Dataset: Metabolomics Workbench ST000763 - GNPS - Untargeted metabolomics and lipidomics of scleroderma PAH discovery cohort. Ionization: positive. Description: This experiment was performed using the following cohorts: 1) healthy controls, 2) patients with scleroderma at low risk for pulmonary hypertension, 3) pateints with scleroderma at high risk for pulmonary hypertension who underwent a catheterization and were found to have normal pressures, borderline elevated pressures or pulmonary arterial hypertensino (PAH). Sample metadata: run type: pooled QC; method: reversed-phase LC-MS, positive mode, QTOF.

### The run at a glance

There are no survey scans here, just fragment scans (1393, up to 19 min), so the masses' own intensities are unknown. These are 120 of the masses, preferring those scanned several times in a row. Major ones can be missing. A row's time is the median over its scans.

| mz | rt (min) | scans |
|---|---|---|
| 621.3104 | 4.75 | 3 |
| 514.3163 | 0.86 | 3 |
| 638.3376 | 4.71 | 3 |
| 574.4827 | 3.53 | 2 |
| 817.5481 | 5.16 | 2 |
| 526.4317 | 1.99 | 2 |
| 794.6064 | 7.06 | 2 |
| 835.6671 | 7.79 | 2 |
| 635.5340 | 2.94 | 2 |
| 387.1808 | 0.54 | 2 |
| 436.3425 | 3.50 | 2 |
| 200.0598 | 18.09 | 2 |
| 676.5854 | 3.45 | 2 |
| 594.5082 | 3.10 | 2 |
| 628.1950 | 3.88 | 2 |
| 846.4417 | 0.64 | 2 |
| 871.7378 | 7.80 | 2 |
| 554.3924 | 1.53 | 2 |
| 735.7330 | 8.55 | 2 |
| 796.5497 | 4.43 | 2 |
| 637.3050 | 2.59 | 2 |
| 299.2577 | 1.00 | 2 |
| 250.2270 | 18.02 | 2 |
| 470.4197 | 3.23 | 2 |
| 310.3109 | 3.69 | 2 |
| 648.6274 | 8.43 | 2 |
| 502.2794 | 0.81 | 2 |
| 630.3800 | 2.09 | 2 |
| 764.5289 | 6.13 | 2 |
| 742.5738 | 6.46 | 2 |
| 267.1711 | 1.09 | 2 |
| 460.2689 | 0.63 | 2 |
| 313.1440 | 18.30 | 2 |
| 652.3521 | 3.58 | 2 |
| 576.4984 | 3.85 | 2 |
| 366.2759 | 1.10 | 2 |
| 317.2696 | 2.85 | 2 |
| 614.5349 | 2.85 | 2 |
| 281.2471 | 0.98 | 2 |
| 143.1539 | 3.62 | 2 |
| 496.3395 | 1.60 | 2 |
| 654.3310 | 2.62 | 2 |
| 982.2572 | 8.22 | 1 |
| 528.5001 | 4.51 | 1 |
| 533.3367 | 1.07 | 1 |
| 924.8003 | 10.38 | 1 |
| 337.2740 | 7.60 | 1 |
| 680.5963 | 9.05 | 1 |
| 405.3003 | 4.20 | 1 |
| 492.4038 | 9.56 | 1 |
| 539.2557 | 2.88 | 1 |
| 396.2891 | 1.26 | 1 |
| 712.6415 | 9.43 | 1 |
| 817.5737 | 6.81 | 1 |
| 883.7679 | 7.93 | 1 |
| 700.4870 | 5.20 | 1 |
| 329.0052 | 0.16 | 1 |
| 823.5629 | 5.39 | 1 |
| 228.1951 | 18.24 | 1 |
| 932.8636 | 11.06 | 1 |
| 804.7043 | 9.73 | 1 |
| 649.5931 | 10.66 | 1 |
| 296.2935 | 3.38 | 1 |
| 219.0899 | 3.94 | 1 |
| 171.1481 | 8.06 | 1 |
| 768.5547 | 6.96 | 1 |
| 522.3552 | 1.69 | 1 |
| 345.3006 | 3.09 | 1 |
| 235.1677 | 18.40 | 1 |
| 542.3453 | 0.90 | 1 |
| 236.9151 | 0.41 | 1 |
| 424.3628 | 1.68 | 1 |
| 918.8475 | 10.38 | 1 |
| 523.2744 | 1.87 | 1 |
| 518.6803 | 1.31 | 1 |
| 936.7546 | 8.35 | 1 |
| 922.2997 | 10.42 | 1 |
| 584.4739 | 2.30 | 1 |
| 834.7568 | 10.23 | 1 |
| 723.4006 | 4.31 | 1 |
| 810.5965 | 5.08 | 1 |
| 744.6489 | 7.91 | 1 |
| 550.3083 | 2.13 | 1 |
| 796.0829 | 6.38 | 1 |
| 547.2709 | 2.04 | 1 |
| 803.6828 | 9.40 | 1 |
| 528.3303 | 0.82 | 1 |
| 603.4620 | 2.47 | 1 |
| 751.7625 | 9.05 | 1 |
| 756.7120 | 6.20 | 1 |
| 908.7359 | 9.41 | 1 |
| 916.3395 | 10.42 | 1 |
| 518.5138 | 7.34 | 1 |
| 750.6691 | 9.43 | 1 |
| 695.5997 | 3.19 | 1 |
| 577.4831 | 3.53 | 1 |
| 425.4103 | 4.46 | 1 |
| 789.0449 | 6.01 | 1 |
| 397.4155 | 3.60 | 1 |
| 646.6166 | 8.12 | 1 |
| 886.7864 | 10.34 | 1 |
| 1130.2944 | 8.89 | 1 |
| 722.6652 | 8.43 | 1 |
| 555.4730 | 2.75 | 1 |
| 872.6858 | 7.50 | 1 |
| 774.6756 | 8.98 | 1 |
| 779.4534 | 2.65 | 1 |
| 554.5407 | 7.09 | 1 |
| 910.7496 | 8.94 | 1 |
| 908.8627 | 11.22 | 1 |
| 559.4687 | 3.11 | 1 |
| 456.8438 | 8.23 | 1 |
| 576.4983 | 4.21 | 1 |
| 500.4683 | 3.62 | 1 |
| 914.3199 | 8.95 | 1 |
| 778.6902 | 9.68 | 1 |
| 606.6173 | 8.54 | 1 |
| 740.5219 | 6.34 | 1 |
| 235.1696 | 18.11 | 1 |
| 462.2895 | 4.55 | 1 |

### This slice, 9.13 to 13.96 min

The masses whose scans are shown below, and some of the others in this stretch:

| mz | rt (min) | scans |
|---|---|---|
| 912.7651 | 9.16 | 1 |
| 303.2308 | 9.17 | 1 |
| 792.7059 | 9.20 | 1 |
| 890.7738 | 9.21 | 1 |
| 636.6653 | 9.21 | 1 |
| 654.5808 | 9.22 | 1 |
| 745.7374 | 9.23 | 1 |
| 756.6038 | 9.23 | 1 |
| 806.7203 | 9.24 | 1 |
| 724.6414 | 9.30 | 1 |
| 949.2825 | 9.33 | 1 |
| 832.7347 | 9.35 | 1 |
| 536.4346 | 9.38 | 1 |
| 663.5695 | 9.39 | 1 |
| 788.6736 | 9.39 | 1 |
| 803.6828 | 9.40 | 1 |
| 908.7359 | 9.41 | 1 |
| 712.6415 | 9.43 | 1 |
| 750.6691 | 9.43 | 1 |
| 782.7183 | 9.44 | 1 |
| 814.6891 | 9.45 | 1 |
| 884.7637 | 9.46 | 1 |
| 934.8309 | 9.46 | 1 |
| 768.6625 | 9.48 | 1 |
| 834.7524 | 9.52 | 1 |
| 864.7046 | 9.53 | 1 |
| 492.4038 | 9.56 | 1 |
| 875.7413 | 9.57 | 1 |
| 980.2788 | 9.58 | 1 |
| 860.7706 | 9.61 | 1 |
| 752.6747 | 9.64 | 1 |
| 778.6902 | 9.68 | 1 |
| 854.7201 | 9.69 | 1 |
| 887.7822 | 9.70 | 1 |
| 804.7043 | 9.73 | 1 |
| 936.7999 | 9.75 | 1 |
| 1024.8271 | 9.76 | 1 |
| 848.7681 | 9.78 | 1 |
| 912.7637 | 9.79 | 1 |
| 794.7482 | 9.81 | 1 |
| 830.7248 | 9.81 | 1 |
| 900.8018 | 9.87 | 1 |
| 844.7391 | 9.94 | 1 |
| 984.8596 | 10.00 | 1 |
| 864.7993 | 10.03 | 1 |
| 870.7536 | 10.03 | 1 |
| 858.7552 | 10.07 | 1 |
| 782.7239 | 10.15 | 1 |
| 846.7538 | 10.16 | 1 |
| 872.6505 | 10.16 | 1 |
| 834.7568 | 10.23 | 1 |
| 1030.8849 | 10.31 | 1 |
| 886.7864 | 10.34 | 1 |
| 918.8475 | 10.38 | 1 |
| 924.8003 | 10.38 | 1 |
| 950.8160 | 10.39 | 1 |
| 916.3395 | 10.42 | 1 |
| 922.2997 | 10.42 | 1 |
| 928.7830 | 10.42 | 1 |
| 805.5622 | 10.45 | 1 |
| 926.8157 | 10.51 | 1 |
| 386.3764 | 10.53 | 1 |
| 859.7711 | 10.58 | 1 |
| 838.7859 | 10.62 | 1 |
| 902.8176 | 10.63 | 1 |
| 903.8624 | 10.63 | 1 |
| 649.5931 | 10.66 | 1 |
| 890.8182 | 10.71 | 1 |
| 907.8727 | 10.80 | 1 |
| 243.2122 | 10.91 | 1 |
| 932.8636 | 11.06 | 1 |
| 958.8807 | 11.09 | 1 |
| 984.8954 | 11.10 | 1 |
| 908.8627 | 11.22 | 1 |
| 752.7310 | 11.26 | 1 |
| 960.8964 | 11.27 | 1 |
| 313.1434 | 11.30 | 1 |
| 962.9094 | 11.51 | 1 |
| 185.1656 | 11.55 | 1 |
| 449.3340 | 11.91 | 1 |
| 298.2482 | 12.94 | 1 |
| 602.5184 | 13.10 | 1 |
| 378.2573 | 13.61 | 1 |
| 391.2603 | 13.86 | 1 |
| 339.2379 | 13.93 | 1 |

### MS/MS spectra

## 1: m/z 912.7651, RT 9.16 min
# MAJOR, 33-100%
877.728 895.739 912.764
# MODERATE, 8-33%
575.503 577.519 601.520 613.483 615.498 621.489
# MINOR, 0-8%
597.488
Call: Ion formula probably C57H102NO7+.
Peak formulas, by exact mass:
- 912.764 C57H102NO7+ (precursor)
- 895.739 C57H99O7+ (loss of NH3)
- 877.728 C57H97O6+ (loss of H2O + NH3)
- 615.498 C39H67O5+
- 613.483 C39H65O5+
- 601.520 C39H69O4+
- 597.488 C39H65O4+
- 577.519 C37H69O4+
- 575.503 C37H67O4+

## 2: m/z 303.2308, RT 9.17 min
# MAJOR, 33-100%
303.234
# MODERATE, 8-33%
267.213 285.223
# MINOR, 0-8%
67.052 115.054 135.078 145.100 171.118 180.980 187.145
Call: The ion is C20H31O2+.
Peak formulas, by exact mass:
- 303.234 C20H31O2+ (precursor)
- 285.223 C20H29O+ (loss of H2O)
- 267.213 C20H27+ (loss of 2 H2O)
- 171.118 C13H15+
- 115.054 C9H7+

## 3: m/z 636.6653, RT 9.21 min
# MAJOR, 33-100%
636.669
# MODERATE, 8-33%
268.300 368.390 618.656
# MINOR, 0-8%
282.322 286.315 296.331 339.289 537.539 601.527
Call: Tentative formulas, best first: C42H86NO2+, score 0.95. The first would be C42H85NO2 as [M+H]+. Assuming C42H86NO2+: assigned product ions: 618.656 C42H84NO+, 368.390 C24H50NO+, 268.300 C18H38N+. Mass differences fit H2O to 618.656.

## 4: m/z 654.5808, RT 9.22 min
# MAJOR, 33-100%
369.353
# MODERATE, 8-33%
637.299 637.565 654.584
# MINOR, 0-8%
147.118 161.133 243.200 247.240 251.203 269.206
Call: Ion C43H76NO3+, likely [M+NH4]+ of C43H72O3; structure open.
Peak formulas, by exact mass:
- 654.584 C43H76NO3+ (precursor)
- 369.353 C27H45+
- 161.133 C12H17+
- 147.118 C11H15+

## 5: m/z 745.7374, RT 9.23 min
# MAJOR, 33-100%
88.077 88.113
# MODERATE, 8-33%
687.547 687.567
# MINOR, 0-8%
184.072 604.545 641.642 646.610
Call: By mass alone: 88.113 C5H14N+, 88.077 C4H10NO+.

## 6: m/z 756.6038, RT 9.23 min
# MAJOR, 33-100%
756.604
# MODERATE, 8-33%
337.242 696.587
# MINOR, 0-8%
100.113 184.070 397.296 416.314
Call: Mass differences fit C2H4O2 to 696.587. By mass alone: 100.113 C6H14N+.

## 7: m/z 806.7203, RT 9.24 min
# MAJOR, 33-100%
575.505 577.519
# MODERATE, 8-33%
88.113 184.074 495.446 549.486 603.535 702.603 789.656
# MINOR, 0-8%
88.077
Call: The ion is C50H96NO6+. Likely class: Glycerolipids.
Peak formulas, by exact mass:
- 603.535 C39H71O4+
- 577.519 C37H69O4+
- 575.505 C37H67O4+

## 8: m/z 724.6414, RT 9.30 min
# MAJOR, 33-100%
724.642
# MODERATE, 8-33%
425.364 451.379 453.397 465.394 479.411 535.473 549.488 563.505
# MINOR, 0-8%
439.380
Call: [M+NH4]+ of TG 41:1, C44H82O6 (rule-based lipid annotation).
Peak formulas, by exact mass:
- 724.642 C44H86NO6+ (precursor)
- 563.505 C36H67O4+
- 549.488 C35H65O4+
- 535.473 C34H63O4+
- 479.411 C30H55O4+
- 465.394 C29H53O4+
- 453.397 C28H53O4+
- 451.379 C28H51O4+
- 439.380 C27H51O4+
- 425.364 C26H49O4+

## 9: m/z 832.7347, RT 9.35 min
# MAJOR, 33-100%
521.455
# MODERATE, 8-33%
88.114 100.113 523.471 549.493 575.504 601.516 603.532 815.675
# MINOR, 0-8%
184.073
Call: The ion is C52H98NO6+. A better scan would help confirm this.

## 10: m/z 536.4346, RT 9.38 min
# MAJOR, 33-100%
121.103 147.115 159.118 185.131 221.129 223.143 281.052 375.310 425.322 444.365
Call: By mass alone: 159.118 C12H15+.

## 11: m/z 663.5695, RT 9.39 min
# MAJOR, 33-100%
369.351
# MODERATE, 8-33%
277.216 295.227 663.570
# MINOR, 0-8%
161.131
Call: Ion C45H75O3+, likely [M+H]+ of C45H74O3; structure open. Likely class: Steroids and steroid derivatives.
Peak formulas, by exact mass:
- 663.570 C45H75O3+ (precursor)
- 369.351 C27H45+
- 295.227 C18H31O3+
- 277.216 C18H29O2+
Structure candidates for C45H74O3 [M+H]+, most likely first:
- CCCCCc1oc(CCCCCCC(=O)OC2CCC3(C)C(=CCC4C3CCC3(C)C(C(C)CCCC(C)C)CCC43)C2)c(C)c1C: 0.14
- something else: 0.86

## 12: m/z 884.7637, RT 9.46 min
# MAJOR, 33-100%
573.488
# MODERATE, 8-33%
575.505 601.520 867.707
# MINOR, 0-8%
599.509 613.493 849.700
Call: Ion C56H102NO6+, likely [M+NH4]+ of C56H98O6; structure open.
Peak formulas, by exact mass:
- 601.520 C39H69O4+
- 599.509 C39H67O4+
- 575.505 C37H67O4+
- 573.488 C37H65O4+

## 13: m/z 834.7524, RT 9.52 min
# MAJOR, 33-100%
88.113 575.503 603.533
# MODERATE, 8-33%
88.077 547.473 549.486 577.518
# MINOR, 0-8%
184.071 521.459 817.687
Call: The ion is C52H100NO6+. Likely class: Glycerolipids.
Peak formulas, by exact mass:
- 577.518 C37H69O4+
- 575.503 C37H67O4+
- 547.473 C35H63O4+
- 521.459 C33H61O4+

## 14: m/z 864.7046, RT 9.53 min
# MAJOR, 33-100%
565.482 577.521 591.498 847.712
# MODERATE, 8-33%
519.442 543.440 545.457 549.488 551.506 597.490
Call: The ion is C55H94NO6+.
Peak formulas, by exact mass:
- 847.712 C55H93NO5+•
- 597.490 C39H65O4+
- 591.498 C37H67O5+
- 577.521 C37H69O4+
- 565.482 C35H65O5+
- 551.506 C35H67O4+
- 549.488 C35H65O4+
- 545.457 C35H61O4+
- 519.442 C33H59O4+

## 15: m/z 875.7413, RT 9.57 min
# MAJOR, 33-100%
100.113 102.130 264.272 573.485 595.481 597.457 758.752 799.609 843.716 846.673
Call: Mass differences fit CH4O to 843.716. By mass alone: 100.113 C6H14N+.

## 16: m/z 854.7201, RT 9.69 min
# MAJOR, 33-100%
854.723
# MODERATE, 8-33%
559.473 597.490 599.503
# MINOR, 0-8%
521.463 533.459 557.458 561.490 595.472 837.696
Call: Level 3: TG 51:6 | C54H92O6 | [M+NH4]+.
Peak formulas, by exact mass:
- 854.723 C54H96NO6+ (precursor)
- 837.696 C54H93O6+ (loss of NH3)
- 599.503 C39H67O4+
- 597.490 C39H65O4+
- 595.472 C39H63O4+
- 561.490 C36H65O4+
- 559.473 C36H63O4+
- 557.458 C36H61O4+
- 533.459 C34H61O4+
- 521.463 C36H59NO+•

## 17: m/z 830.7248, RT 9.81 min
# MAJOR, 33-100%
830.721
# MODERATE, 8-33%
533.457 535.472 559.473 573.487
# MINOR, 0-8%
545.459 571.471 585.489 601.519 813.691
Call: The ion is C52H96NO6+.
Peak formulas, by exact mass:
- 830.721 C52H96NO6+ (precursor)
- 601.519 C39H69O4+
- 585.489 C38H65O4+
- 573.487 C37H65O4+
- 571.471 C37H63O4+
- 559.473 C36H63O4+
- 545.459 C35H61O4+
- 535.472 C34H63O4+
- 533.457 C34H61O4+

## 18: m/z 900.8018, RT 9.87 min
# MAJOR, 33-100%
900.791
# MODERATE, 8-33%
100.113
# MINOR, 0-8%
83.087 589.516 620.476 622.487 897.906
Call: The ion is C57H106NO6+. Likely class: Glycerolipids.

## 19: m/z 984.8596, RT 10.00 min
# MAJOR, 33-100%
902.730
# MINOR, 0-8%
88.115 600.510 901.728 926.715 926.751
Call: Ion formula probably C60H115NNaO7+. This ion alone may not settle the call.

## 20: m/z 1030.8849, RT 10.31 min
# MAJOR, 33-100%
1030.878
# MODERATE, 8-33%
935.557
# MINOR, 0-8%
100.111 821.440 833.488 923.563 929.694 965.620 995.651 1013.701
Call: Ion formula probably C67H116NO6+. A better scan would help confirm this.

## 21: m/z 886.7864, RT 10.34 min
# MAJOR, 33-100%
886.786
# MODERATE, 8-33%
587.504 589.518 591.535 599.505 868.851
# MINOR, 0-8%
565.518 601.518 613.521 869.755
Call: The ion is C56H104NO6+.
Peak formulas, by exact mass:
- 886.786 C56H104NO6+ (precursor)
- 613.521 C40H69O4+
- 599.505 C39H67O4+
- 591.535 C38H71O4+
- 589.518 C38H69O4+
- 587.504 C38H67O4+

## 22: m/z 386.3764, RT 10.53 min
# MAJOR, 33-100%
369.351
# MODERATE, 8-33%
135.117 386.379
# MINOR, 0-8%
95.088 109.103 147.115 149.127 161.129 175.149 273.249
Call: Tentative formulas, best first: C27H48N+, score 0.52. The first would be C27H47N as [M+H]+. Assuming C27H48N+: peaks explained: 369.351 C27H45+, 175.149 C13H19+, 135.117 C10H15+. Mass differences fit NH3 to 369.351.

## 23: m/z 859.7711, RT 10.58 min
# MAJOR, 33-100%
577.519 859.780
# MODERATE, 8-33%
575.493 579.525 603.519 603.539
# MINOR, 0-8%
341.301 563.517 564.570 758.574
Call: Ion C55H103O6+, likely [M+H]+ of C55H102O6; structure open.
Peak formulas, by exact mass:
- 859.780 C55H103O6+ (precursor)
- 603.539 C39H71O4+
- 577.519 C37H69O4+

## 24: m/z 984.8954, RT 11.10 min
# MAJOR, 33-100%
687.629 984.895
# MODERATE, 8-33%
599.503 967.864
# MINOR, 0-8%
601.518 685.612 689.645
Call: The ion is C63H118NO6+. Likely class: Glycerolipids.
Peak formulas, by exact mass:
- 984.895 C63H118NO6+ (precursor)
- 689.645 C45H85O4+
- 687.629 C45H83O4+
- 685.612 C45H81O4+
- 601.518 C39H69O4+
- 599.503 C39H67O4+

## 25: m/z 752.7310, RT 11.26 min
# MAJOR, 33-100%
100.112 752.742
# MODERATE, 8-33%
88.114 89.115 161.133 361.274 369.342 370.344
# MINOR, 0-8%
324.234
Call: By mass alone: 161.133 C12H17+, 100.112 C6H14N+.

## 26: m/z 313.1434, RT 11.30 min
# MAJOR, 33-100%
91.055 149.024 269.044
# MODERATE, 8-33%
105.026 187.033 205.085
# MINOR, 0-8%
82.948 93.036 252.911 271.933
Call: [M+H]+ of C19H20O4; a weak lead is Benzyl butyl phthalate, CCCCOC(=O)c1ccccc1C(=O)OCc1ccccc1 or something close to it.
Peak formulas, by exact mass:
- 149.024 C8H5O3+
- 91.055 C7H7+

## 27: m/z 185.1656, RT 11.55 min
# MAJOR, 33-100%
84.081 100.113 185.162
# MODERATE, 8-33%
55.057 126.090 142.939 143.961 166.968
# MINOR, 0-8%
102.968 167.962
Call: By mass alone: 100.113 C6H14N+, 84.081 C5H10N+. Often a marker: 84.081 (lysine or pipecolate immonium); isomers are possible.

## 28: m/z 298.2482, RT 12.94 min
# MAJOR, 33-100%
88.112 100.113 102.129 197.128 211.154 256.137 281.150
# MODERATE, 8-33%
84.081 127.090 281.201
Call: By mass alone: 102.129 C6H16N+, 100.113 C6H14N+, 88.112 C5H14N+, 84.081 C5H10N+. Often a marker: 84.081 (lysine or pipecolate immonium); isomers are possible.

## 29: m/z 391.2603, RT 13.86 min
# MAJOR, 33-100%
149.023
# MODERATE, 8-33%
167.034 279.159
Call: Tentative formulas, best first: C22H35N2O4+, score 0.20.

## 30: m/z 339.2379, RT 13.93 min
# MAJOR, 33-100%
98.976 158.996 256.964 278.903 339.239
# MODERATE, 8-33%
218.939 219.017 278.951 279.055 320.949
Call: Unknown.

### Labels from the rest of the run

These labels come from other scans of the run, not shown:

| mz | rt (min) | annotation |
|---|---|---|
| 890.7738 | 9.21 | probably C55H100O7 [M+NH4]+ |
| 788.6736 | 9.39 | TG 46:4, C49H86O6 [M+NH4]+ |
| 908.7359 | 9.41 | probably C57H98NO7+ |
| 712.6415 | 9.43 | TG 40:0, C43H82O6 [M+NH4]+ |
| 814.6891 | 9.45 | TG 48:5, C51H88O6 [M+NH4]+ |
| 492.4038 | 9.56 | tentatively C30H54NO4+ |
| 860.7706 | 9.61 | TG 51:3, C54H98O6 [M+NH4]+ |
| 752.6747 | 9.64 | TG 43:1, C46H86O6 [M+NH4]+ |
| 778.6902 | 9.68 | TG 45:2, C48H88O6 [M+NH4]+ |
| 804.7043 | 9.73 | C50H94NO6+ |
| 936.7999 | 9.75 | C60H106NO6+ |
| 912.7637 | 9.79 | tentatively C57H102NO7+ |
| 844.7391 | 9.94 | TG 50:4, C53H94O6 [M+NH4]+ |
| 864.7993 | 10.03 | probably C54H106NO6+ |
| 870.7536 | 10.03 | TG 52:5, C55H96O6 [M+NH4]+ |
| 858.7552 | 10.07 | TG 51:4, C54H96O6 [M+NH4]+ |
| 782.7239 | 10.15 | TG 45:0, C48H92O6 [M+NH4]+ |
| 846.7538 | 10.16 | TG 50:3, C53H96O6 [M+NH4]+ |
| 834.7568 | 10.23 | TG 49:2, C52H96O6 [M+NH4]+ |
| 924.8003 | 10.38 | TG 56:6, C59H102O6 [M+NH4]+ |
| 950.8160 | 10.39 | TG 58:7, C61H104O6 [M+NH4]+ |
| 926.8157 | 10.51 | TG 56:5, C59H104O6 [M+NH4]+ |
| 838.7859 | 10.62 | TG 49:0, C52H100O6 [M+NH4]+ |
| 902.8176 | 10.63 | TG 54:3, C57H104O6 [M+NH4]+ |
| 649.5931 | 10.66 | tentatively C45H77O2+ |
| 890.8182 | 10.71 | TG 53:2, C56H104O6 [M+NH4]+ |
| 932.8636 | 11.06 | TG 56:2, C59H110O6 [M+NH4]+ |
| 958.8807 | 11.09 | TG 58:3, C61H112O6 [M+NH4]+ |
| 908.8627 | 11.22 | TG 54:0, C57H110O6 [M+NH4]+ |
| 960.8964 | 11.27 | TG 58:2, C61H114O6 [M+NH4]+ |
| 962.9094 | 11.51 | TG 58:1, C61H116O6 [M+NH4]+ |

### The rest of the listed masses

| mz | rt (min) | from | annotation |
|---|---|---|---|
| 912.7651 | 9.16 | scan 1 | tentatively C57H102NO7+ |
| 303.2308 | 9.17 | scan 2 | C20H31O2+ |
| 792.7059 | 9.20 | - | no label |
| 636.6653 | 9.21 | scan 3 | no label |
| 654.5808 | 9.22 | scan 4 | probably C43H72O3 [M+NH4]+ |
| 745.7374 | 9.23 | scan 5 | no label |
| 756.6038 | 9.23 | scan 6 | no label |
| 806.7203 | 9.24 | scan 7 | C50H96NO6+ |
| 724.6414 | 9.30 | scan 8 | TG 41:1, C44H82O6 [M+NH4]+ |
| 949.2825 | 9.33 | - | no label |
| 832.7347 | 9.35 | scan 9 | probably C52H98NO6+ |
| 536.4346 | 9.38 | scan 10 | no label |
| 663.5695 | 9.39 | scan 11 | probably C45H74O3 [M+H]+ |
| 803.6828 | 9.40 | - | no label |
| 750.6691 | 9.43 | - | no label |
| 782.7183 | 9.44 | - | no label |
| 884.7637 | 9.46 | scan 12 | probably C56H98O6 [M+NH4]+ |
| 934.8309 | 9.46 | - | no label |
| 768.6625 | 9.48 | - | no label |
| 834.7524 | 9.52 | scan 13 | C52H100NO6+ |
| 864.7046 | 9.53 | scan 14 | C55H94NO6+ |
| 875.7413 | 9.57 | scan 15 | no label |
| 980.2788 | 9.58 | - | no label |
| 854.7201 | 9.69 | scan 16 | TG 51:6, C54H92O6 [M+NH4]+ |
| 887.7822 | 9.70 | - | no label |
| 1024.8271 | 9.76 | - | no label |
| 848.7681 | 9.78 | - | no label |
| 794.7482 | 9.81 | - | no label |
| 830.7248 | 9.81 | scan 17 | C52H96NO6+ |
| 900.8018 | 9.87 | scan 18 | C57H106NO6+ |
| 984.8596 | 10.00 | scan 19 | tentatively C60H115NNaO7+ |
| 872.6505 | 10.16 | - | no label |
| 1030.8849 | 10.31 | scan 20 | tentatively C67H116NO6+ |
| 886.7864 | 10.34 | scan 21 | C56H104NO6+ |
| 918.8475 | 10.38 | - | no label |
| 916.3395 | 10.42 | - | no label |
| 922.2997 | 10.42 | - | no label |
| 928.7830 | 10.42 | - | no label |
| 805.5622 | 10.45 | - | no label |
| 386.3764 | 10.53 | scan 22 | no label |
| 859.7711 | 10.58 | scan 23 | probably C55H102O6 [M+H]+ |
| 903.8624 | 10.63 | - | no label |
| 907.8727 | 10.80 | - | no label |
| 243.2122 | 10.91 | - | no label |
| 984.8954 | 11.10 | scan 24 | C63H118NO6+ |
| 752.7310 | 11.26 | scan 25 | no label |
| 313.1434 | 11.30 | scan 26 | tentatively Benzyl butyl phthalate or an isomer, C19H20O4 [M+H]+, usually a lab contaminant |
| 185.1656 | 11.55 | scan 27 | no label |
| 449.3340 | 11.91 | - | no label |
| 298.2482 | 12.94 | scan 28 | no label |
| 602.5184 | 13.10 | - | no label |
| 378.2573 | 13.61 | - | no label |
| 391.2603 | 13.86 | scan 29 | no label |
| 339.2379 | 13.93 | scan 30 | no label |